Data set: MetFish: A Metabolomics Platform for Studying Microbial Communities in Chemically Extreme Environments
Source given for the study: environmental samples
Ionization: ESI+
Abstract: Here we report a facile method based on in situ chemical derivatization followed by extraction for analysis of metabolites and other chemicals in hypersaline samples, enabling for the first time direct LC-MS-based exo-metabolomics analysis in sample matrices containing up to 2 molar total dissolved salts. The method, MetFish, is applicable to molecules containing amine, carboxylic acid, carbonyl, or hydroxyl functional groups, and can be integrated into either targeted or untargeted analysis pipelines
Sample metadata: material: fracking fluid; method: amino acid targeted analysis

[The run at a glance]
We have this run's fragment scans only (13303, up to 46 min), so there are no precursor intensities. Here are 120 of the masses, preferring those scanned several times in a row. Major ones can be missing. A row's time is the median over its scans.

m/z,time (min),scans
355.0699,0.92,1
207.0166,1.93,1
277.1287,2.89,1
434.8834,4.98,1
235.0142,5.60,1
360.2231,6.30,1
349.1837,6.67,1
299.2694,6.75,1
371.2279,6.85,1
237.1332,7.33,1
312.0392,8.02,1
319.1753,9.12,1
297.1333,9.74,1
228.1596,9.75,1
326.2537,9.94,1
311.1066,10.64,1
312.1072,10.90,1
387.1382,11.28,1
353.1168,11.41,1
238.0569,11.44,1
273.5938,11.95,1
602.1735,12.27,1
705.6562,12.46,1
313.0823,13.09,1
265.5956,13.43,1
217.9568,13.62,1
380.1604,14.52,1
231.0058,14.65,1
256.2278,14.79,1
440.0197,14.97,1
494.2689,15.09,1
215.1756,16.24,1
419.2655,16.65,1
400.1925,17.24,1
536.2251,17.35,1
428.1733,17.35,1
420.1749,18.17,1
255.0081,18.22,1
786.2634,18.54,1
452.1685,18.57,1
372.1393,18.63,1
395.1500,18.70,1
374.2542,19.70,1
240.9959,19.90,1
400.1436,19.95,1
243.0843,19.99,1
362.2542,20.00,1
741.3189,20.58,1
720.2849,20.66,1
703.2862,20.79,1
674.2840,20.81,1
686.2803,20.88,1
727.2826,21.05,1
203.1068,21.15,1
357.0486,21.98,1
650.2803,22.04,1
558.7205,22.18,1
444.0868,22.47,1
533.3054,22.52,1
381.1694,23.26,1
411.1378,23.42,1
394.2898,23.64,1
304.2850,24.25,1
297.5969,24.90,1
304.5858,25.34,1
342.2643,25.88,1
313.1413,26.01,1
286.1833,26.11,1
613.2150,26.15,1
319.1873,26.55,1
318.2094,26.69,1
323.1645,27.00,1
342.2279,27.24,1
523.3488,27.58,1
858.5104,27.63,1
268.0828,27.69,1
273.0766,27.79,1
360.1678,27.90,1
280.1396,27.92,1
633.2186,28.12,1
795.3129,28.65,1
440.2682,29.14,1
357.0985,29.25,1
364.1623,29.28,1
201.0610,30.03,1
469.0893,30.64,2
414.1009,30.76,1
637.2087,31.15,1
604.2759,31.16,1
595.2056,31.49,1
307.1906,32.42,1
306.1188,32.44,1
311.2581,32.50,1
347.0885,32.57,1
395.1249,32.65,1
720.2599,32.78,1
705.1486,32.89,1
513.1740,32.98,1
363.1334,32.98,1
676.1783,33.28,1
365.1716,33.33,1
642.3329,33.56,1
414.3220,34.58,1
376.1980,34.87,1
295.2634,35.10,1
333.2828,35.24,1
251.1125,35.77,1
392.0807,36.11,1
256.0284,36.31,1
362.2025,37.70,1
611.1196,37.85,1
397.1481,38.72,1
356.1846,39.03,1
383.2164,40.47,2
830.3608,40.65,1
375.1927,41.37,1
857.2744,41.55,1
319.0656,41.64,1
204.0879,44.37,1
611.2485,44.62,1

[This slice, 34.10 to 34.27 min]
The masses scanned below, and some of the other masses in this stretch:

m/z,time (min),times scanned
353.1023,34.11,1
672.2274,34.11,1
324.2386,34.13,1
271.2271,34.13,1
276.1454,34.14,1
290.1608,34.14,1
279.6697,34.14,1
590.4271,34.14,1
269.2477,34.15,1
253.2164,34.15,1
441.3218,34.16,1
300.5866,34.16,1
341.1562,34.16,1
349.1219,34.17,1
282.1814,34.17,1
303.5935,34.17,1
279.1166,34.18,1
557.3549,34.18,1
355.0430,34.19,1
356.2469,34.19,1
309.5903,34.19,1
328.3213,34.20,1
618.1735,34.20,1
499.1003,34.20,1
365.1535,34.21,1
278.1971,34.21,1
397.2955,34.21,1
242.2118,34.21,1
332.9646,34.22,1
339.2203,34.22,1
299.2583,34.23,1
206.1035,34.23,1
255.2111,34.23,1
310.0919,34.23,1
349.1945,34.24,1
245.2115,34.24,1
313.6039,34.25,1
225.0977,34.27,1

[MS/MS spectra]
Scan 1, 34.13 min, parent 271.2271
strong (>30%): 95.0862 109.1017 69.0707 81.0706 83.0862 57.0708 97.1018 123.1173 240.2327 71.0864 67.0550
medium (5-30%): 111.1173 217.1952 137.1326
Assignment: C16H31O3+; most likely C16H30O3 as [M+H]+. No structure assigned. Likely class: Fatty Acyls.
Fragment ions:
57.0708 C4H9+
67.0550 C5H7+
69.0707 C5H9+
71.0864 C5H11+
81.0706 C6H9+ (loss of C10H22O3)
83.0862 C6H11+ (loss of C10H20O3)
95.0862 C7H11+ (loss of C9H20O3)
97.1018 C7H13+ (loss of C9H18O3)
109.1017 C8H13+ (loss of C8H18O3)
111.1173 C8H15+ (loss of C8H16O3)
123.1173 C9H15+ (loss of C7H16O3)
137.1326 C10H17+ (loss of C6H14O3)
217.1952 C16H25+ (loss of 3 H2O)

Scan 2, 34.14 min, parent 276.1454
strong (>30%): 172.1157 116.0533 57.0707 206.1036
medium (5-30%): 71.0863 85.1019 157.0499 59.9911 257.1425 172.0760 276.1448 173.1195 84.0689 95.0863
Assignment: C13H26NOS2+; most likely C13H25NOS2 as [M+H]+. No structure assigned.
Fragment ions:
57.0707 C4H9+
59.9911 CH2NS+
71.0863 C5H11+
85.1019 C6H13+ (loss of C7H13NOS2)
95.0863 C7H11+ (loss of C6H15NOS2)
116.0533 C5H10NS+ (loss of C8H16OS)
172.1157 C9H18NS+ (loss of C4H8OS)
206.1036 C9H20NS2+ (loss of C4H6O)
276.1448 C13H26NOS2+ (precursor)
Candidates for C13H25NOS2 [M+H]+, with the chance of each:
CCCCN(CCCC)C(=S)SCCC(C)=O (in silico): 21%
something else: 79%

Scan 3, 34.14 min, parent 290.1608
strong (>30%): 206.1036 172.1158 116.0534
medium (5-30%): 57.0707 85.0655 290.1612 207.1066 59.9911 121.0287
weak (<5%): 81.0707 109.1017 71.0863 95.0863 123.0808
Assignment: Ranked ion formulas (unconfirmed): C14H28NOS2+, score 0.22. Fragments with one fitting formula: 85.0655 C5H9O+, 57.0707 C4H9+.

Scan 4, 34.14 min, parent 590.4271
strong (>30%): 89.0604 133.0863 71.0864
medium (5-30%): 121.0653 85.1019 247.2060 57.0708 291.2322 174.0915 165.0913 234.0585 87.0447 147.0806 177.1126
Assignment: [M+NH4]+ of C31H56O9; a weak lead is CCCCCCCCCc1ccc(OCCOCCOCCOCCOCCOCCOCCOCCO)cc1 or something close to it. Likely class: Phenol ethers.
Fragment ions:
57.0708 C4H9+
71.0864 C5H11+
85.1019 C6H13+
87.0447 C4H7O2+
121.0653 C8H9O+
147.0806 C10H11O+
165.0913 C10H13O2+
247.2060 C17H27O+
291.2322 C19H31O2+
Candidates for C31H56O9 [M+NH4]+, with the chance of each:
CCCCCCCCCc1ccc(OCCOCCOCCOCCOCCOCCOCCOCCO)cc1: 25%
CCCCCCC(C)(C)c1ccc(OCCOCCOCCOCCOCCOCCOCCOCCO)cc1: 7%
CCC(C)CCC(CC)c1ccc(OCCOCCOCCOCCOCCOCCOCCOCCO)cc1: 3%
something else: 65%

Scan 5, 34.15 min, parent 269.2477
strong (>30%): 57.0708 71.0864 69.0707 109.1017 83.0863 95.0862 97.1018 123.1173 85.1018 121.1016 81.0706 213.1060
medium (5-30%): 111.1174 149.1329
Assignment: Composition C17H33O2+; not identified further. Likely class: Fatty Acyls.
Fragment ions:
57.0708 C4H9+
69.0707 C5H9+
71.0864 C5H11+ (loss of C12H22O2)
81.0706 C6H9+ (loss of C11H24O2)
83.0863 C6H11+ (loss of C11H22O2)
85.1018 C6H13+ (loss of C11H20O2)
95.0862 C7H11+ (loss of C10H22O2)
97.1018 C7H13+ (loss of C10H20O2)
109.1017 C8H13+ (loss of C9H20O2)
111.1174 C8H15+ (loss of C9H18O2)
121.1016 C9H13+
123.1173 C9H15+ (loss of C8H18O2)
Candidates for C17H34O3 [M+H-H2O]+, with the chance of each:
methyl 7-hydroxyhexadecanoate, CCCCCCCCCC(O)CCCCCC(=O)OC: 7%
methyl 10-hydroxyhexadecanoate, CCCCCCC(O)CCCCCCCCC(=O)OC: 7%
methyl 8-hydroxyhexadecanoate, CCCCCCCCC(O)CCCCCCC(=O)OC: 6%
methyl 6-hydroxyhexadecanoate, CCCCCCCCCCC(O)CCCCC(=O)OC: 5%
methyl 9-hydroxyhexadecanoate, CCCCCCCC(O)CCCCCCCC(=O)OC: 3%
something else: 72%

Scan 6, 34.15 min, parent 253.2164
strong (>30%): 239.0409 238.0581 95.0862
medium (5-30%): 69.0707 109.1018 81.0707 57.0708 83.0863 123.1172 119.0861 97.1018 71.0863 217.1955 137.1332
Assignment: Composition C16H29O2+; not identified further.
Fragment ions:
57.0708 C4H9+ (loss of C12H20O2)
69.0707 C5H9+ (loss of C11H20O2)
71.0863 C5H11+ (loss of C11H18O2)
81.0707 C6H9+ (loss of C10H20O2)
83.0863 C6H11+ (loss of C10H18O2)
95.0862 C7H11+ (loss of C9H18O2)
97.1018 C7H13+ (loss of C9H16O2)
109.1018 C8H13+ (loss of C8H16O2)
119.0861 C9H11+
123.1172 C9H15+ (loss of C7H14O2)
137.1332 C10H17+ (loss of C6H12O2)
217.1955 C16H25+ (loss of 2 H2O)

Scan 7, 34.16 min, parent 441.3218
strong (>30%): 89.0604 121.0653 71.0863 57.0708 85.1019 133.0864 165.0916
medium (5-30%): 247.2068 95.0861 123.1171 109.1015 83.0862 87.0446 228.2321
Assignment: [M+H]+ of C25H44O6; a weak lead is CCCCCCCCCc1ccc(OCCOCCOCCOCCOCCO)cc1 or something close to it. Likely class: Phenol ethers.
Fragment ions:
57.0708 C4H9+
71.0863 C5H11+
83.0862 C6H11+
85.1019 C6H13+
87.0446 C4H7O2+
95.0861 C7H11+
109.1015 C8H13+
121.0653 C8H9O+
123.1171 C9H15+
165.0916 C10H13O2+
247.2068 C17H27O+ (loss of C8H18O5)
Candidates for C25H44O6 [M+H]+, with the chance of each:
CCCCCCCCCc1ccc(OCCOCCOCCOCCOCCO)cc1: 24%
something else: 76%

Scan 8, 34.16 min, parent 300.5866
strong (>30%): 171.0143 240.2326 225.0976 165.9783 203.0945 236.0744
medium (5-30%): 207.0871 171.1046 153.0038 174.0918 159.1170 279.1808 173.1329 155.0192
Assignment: Not annotated.

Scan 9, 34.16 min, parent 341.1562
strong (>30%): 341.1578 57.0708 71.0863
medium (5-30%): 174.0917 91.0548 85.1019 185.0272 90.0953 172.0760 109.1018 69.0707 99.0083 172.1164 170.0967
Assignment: Tentative composition C15H26NaO7+. This spectrum alone may not be enough to confirm it.
Fragment ions:
57.0708 C4H9+
69.0707 C5H9+
71.0863 C5H11+
85.1019 C6H13+
91.0548 C7H7+
99.0083 C4H3O3+
109.1018 C8H13+
341.1578 C15H26NaO7+ (precursor)

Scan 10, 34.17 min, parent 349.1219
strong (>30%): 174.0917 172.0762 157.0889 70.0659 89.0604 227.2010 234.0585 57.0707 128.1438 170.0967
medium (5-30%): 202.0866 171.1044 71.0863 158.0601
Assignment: [M+H]+ of C17H20N2O4S; best candidate, uncertain: CN(C)c1cccc2c(S(=O)(=O)N3CCCC3C(=O)O)cccc12. Likely class: Naphthalenes.
Fragment ions:
57.0707 C4H9+
70.0659 C4H8N+
71.0863 C5H11+
157.0889 C11H11N+•
158.0601 C10H8NO+ (loss of C7H13NO3S)
172.0762 C11H10NO+ (loss of C6H11NO3S)
202.0866 C12H12NO2+ (loss of C5H9NO2S)
Candidates for C17H20N2O4S [M+H]+, with the chance of each:
CN(C)c1cccc2c(S(=O)(=O)N3CCCC3C(=O)O)cccc12: 54%
something else: 46%

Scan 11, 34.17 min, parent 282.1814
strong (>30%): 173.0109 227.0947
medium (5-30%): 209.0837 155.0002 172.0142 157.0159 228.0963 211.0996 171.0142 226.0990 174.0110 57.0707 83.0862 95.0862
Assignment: Fragments with one fitting formula: 95.0862 C7H11+, 83.0862 C6H11+, 57.0707 C4H9+.

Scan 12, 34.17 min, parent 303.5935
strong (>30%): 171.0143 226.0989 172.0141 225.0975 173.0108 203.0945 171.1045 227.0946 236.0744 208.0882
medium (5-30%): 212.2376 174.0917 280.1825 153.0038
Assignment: No annotation.

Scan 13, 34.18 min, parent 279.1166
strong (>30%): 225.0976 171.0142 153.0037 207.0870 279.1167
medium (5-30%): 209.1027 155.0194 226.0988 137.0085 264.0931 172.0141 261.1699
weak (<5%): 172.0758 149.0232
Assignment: C14H19N2O2S+; most likely C14H18N2O2S as [M+H]+. No structure assigned. Some main peaks are unassigned, so the spectrum may be mixed.

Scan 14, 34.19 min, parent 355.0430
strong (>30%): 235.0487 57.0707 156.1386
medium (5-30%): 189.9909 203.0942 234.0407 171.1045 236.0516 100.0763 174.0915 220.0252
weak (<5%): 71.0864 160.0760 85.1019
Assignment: Fragments with one fitting formula: 100.0763 C5H10NO+, 57.0707 C4H9+.

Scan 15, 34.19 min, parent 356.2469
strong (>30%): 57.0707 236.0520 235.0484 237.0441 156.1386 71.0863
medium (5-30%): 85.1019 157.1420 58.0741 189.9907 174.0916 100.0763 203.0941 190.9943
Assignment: Fragments with one fitting formula: 100.0763 C5H10NO+, 85.1019 C6H13+, 71.0863 C5H11+, 57.0707 C4H9+.

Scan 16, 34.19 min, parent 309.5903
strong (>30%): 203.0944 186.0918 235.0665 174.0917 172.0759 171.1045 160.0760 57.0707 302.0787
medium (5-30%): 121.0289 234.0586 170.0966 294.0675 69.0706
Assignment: Fragments with one fitting formula: 69.0706 C5H9+, 57.0707 C4H9+.

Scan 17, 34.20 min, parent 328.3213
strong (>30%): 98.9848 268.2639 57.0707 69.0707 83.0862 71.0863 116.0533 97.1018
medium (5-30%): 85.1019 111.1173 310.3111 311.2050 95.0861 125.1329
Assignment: Composition C20H42NO2+; not identified further.
Fragment ions:
57.0707 C4H9+
69.0707 C5H9+
71.0863 C5H11+
83.0862 C6H11+
85.1019 C6H13+
95.0861 C7H11+
97.1018 C7H13+
111.1173 C8H15+
125.1329 C9H17+
268.2639 C17H34NO+ (loss of C3H8O)
310.3111 C20H40NO+ (loss of H2O)

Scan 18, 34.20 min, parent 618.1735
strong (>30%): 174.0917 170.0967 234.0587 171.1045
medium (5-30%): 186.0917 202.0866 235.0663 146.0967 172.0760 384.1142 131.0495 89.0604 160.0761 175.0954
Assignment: Fragments with one fitting formula: 146.0967 C10H12N+, 89.0604 C4H9O2+.

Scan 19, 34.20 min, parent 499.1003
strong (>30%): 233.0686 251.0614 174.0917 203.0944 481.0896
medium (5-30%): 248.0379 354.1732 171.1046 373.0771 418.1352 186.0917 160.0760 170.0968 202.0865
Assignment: Ranked ion formulas (unconfirmed): C24H23N2O6S2+, score 0.57. If C24H23N2O6S2+: assigned ions: 481.0896 C24H21N2O5S2+, 373.0771 C19H17O6S+, 202.0865 C12H12NO2+, 186.0917 C12H12NO+, 160.0760 C10H10NO+.

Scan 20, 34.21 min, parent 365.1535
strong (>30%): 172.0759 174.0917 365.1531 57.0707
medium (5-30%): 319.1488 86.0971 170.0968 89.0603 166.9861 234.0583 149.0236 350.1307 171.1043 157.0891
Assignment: [M+H]+ of C18H24N2O4S; a weak lead is CC(C)CC(NS(=O)(=O)c1cccc2c(N(C)C)cccc12)C(=O)O or something close to it.
Fragment ions:
57.0707 C4H9+
86.0971 C5H12N+
149.0236 C8H5O3+
157.0891 C11H11N+•
172.0759 C11H10NO+ (loss of C7H15NO3S)
319.1488 C17H23N2O2S+ (loss of CH2O2)
350.1307 C17H22N2O4S+•
365.1531 C18H25N2O4S+ (precursor)
Candidates for C18H24N2O4S [M+H]+, with the chance of each:
CC(C)CC(NS(=O)(=O)c1cccc2c(N(C)C)cccc12)C(=O)O: 5%
CCC(C)C(NS(=O)(=O)c1cccc2c(N(C)C)cccc12)C(=O)O: 5%
something else: 90%

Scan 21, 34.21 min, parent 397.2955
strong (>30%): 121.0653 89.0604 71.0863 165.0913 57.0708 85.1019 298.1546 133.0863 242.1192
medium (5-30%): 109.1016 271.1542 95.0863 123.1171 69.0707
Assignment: C23H41O5+; most likely C23H40O5 as [M+H]+. No structure assigned.
Fragment ions:
57.0708 C4H9+
69.0707 C5H9+
71.0863 C5H11+
85.1019 C6H13+
95.0863 C7H11+
109.1016 C8H13+
121.0653 C8H9O+
123.1171 C9H15+
165.0913 C10H13O2+
271.1542 C14H23O5+ (loss of C9H18)
Candidates for C23H40O5 [M+H]+, with the chance of each:
CCCCCCC(C)(C)c1ccc(OCCOCCOCCOCCO)cc1: 17%
nonoxynol 4, CCCCCCCCCc1ccc(OCCOCCOCCOCCO)cc1: 15%
something else: 68%

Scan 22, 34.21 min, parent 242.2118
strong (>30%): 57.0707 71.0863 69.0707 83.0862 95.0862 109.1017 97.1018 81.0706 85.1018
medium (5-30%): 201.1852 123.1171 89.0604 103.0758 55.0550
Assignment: Composition C14H28NO2+; not identified further.
Fragment ions:
55.0550 C4H7+ (loss of C10H21NO2)
57.0707 C4H9+ (loss of C10H19NO2)
69.0707 C5H9+ (loss of C9H19NO2)
71.0863 C5H11+ (loss of C9H17NO2)
81.0706 C6H9+ (loss of C8H19NO2)
83.0862 C6H11+ (loss of C8H17NO2)
85.1018 C6H13+ (loss of C8H15NO2)
95.0862 C7H11+ (loss of C7H17NO2)
97.1018 C7H13+ (loss of C7H15NO2)
103.0758 C5H11O2+ (loss of C9H17N)
109.1017 C8H13+ (loss of C6H15NO2)
123.1171 C9H15+ (loss of C5H13NO2)
201.1852 C12H25O2+ (loss of C2H3N)

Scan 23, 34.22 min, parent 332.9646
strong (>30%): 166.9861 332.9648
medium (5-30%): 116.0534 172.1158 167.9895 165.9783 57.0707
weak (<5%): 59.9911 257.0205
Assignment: Possibly a dimer of the ion at 166.9861. Ranked ion formulas (unconfirmed): C10H6FN2O6S2+, score 0.73. The first would be C10H5FN2O6S2 as [M+H]+.

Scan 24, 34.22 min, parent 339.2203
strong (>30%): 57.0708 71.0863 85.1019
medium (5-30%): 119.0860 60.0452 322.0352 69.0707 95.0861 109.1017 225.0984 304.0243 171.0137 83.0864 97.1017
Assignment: Fragments with one fitting formula: 119.0860 C9H11+, 109.1017 C8H13+, 97.1017 C7H13+, 95.0861 C7H11+, 85.1019 C6H13+, 83.0864 C6H11+, 71.0863 C5H11+, 69.0707 C5H9+, 60.0452 C2H6NO+, 57.0708 C4H9+.

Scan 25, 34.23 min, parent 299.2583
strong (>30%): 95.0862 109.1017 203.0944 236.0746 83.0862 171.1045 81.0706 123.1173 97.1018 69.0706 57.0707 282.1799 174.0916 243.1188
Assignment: Composition C18H35O3+; not identified further.
Fragment ions:
57.0707 C4H9+
69.0706 C5H9+
81.0706 C6H9+
83.0862 C6H11+
95.0862 C7H11+
97.1018 C7H13+
109.1017 C8H13+ (loss of C10H22O3)
123.1173 C9H15+ (loss of C9H20O3)
Candidates for C18H34O3 [M+H]+, with the chance of each:
FA 18:1+1O, CCCCCCCCC1OC1CCCCCCCC(=O)O: 9%
something else: 91%

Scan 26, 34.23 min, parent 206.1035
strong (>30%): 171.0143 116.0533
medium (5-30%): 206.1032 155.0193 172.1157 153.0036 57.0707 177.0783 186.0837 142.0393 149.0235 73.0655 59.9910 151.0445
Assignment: Tentative composition C9H20NS2+. Some main peaks are unassigned, so the spectrum may be mixed.

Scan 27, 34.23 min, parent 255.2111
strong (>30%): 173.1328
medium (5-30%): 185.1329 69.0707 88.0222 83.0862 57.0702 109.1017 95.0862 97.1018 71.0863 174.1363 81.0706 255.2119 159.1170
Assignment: Composition C19H27+; not identified further.
Fragment ions:
57.0702 C4H9+ (loss of C15H18)
69.0707 C5H9+ (loss of C14H18)
71.0863 C5H11+ (loss of C14H16)
81.0706 C6H9+ (loss of C13H18)
83.0862 C6H11+ (loss of C13H16)
95.0862 C7H11+ (loss of C12H16)
97.1018 C7H13+ (loss of C12H14)
109.1017 C8H13+ (loss of C11H14)
159.1170 C12H15+ (loss of C7H12)
173.1328 C13H17+ (loss of C6H10)
185.1329 C14H17+ (loss of C5H10)
255.2119 C19H27+ (precursor)

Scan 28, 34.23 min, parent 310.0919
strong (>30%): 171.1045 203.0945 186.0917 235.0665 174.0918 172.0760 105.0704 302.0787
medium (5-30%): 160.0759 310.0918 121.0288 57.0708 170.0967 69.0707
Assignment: Ranked ion formulas (unconfirmed): C14H16NO7+, score 0.53. The first would be C14H15NO7 as [M+H]+. If C14H16NO7+: fragments: 186.0917 C12H12NO+, 172.0760 C11H10NO+, 160.0759 C10H10NO+, 121.0288 C7H5O2+, 105.0704 C8H9+, 69.0707 C5H9+, 57.0708 C4H9+.

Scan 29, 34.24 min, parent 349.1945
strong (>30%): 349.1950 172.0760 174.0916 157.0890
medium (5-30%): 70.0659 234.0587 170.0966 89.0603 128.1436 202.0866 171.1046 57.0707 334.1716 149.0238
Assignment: Ranked ion formulas (unconfirmed): C19H29N2O2S+, score 0.44. Fragments with one fitting formula: 128.1436 C8H18N+, 89.0603 C4H9O2+, 70.0659 C4H8N+, 57.0707 C4H9+. Often a marker: 89.0603 (polyethylene glycol unit), 70.0659 (proline immonium); isomers are possible.

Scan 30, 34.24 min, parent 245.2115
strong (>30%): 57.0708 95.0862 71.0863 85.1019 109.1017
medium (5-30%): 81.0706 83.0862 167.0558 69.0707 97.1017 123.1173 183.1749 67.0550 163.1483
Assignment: [M+H]+ of C14H28O3; a weak lead is 2-hydroxyethyl dodecanoate, CCCCCCCCCCCC(=O)OCCO or something close to it.
Fragment ions:
57.0708 C4H9+ (loss of C10H20O3)
67.0550 C5H7+
69.0707 C5H9+ (loss of C9H20O3)
71.0863 C5H11+ (loss of C9H18O3)
81.0706 C6H9+
83.0862 C6H11+ (loss of C8H18O3)
85.1019 C6H13+ (loss of C8H16O3)
95.0862 C7H11+
97.1017 C7H13+ (loss of C7H16O3)
109.1017 C8H13+
123.1173 C9H15+
163.1483 C12H19+
183.1749 C12H23O+ (loss of C2H6O2)

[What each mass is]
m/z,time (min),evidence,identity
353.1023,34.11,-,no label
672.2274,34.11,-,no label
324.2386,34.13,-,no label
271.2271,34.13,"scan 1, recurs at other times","probably C16H30O3 [M+H]+ (perhaps background, or a peak's tail)"
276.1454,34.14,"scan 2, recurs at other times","probably C13H25NOS2 [M+H]+ (perhaps background, or a peak's tail)"
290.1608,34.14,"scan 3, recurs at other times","no label (perhaps background, or a peak's tail)"
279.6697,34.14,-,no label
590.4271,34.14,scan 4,"tentatively CCCCCCCCCc1ccc(OCCOCCOCCOCCOCCOCCOCCOCCO)cc1 or an isomer, C31H56O9 [M+NH4]+, usually a lab contaminant"
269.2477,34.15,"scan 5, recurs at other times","C17H33O2+ (perhaps background, or a peak's tail)"
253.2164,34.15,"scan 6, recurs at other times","C16H29O2+ (perhaps background, or a peak's tail)"
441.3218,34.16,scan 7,"tentatively CCCCCCCCCc1ccc(OCCOCCOCCOCCOCCO)cc1 or an isomer, C25H44O6 [M+H]+, usually a lab contaminant"
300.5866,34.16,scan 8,no label
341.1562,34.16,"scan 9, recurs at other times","tentatively C15H26NaO7+ (perhaps background, or a peak's tail)"
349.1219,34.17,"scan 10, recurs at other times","tentatively CN(C)c1cccc2c(S(=O)(=O)N3CCCC3C(=O)O)cccc12, C17H20N2O4S [M+H]+ (perhaps background, or a peak's tail)"
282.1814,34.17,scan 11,no label
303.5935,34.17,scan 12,no label
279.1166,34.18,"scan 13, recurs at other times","probably C14H18N2O2S [M+H]+ (the spectrum may be mixed) (perhaps background, or a peak's tail)"
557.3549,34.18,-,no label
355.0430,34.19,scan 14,no label
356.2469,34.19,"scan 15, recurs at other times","no label (perhaps background, or a peak's tail)"
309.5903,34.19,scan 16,no label
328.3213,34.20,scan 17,C20H42NO2+
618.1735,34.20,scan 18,no label
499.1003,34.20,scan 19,no label
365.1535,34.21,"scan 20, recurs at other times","tentatively CC(C)CC(NS(=O)(=O)c1cccc2c(N(C)C)cccc12)C(=O)O or an isomer, C18H24N2O4S [M+H]+ (perhaps background, or a peak's tail)"
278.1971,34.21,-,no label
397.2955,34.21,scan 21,probably C23H40O5 [M+H]+
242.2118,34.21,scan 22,C14H28NO2+
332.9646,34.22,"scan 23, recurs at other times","no label (perhaps background, or a peak's tail)"
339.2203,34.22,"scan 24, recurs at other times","no label (perhaps background, or a peak's tail)"
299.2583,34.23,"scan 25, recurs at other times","C18H35O3+ (perhaps background, or a peak's tail)"
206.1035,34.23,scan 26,tentatively C9H20NS2+ (the spectrum may be mixed)
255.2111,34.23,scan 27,C19H27+
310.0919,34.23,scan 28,no label
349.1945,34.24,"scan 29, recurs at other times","no label (perhaps background, or a peak's tail)"
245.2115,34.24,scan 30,"tentatively 2-hydroxyethyl dodecanoate or an isomer, C14H28O3 [M+H]+, usually a lab contaminant"
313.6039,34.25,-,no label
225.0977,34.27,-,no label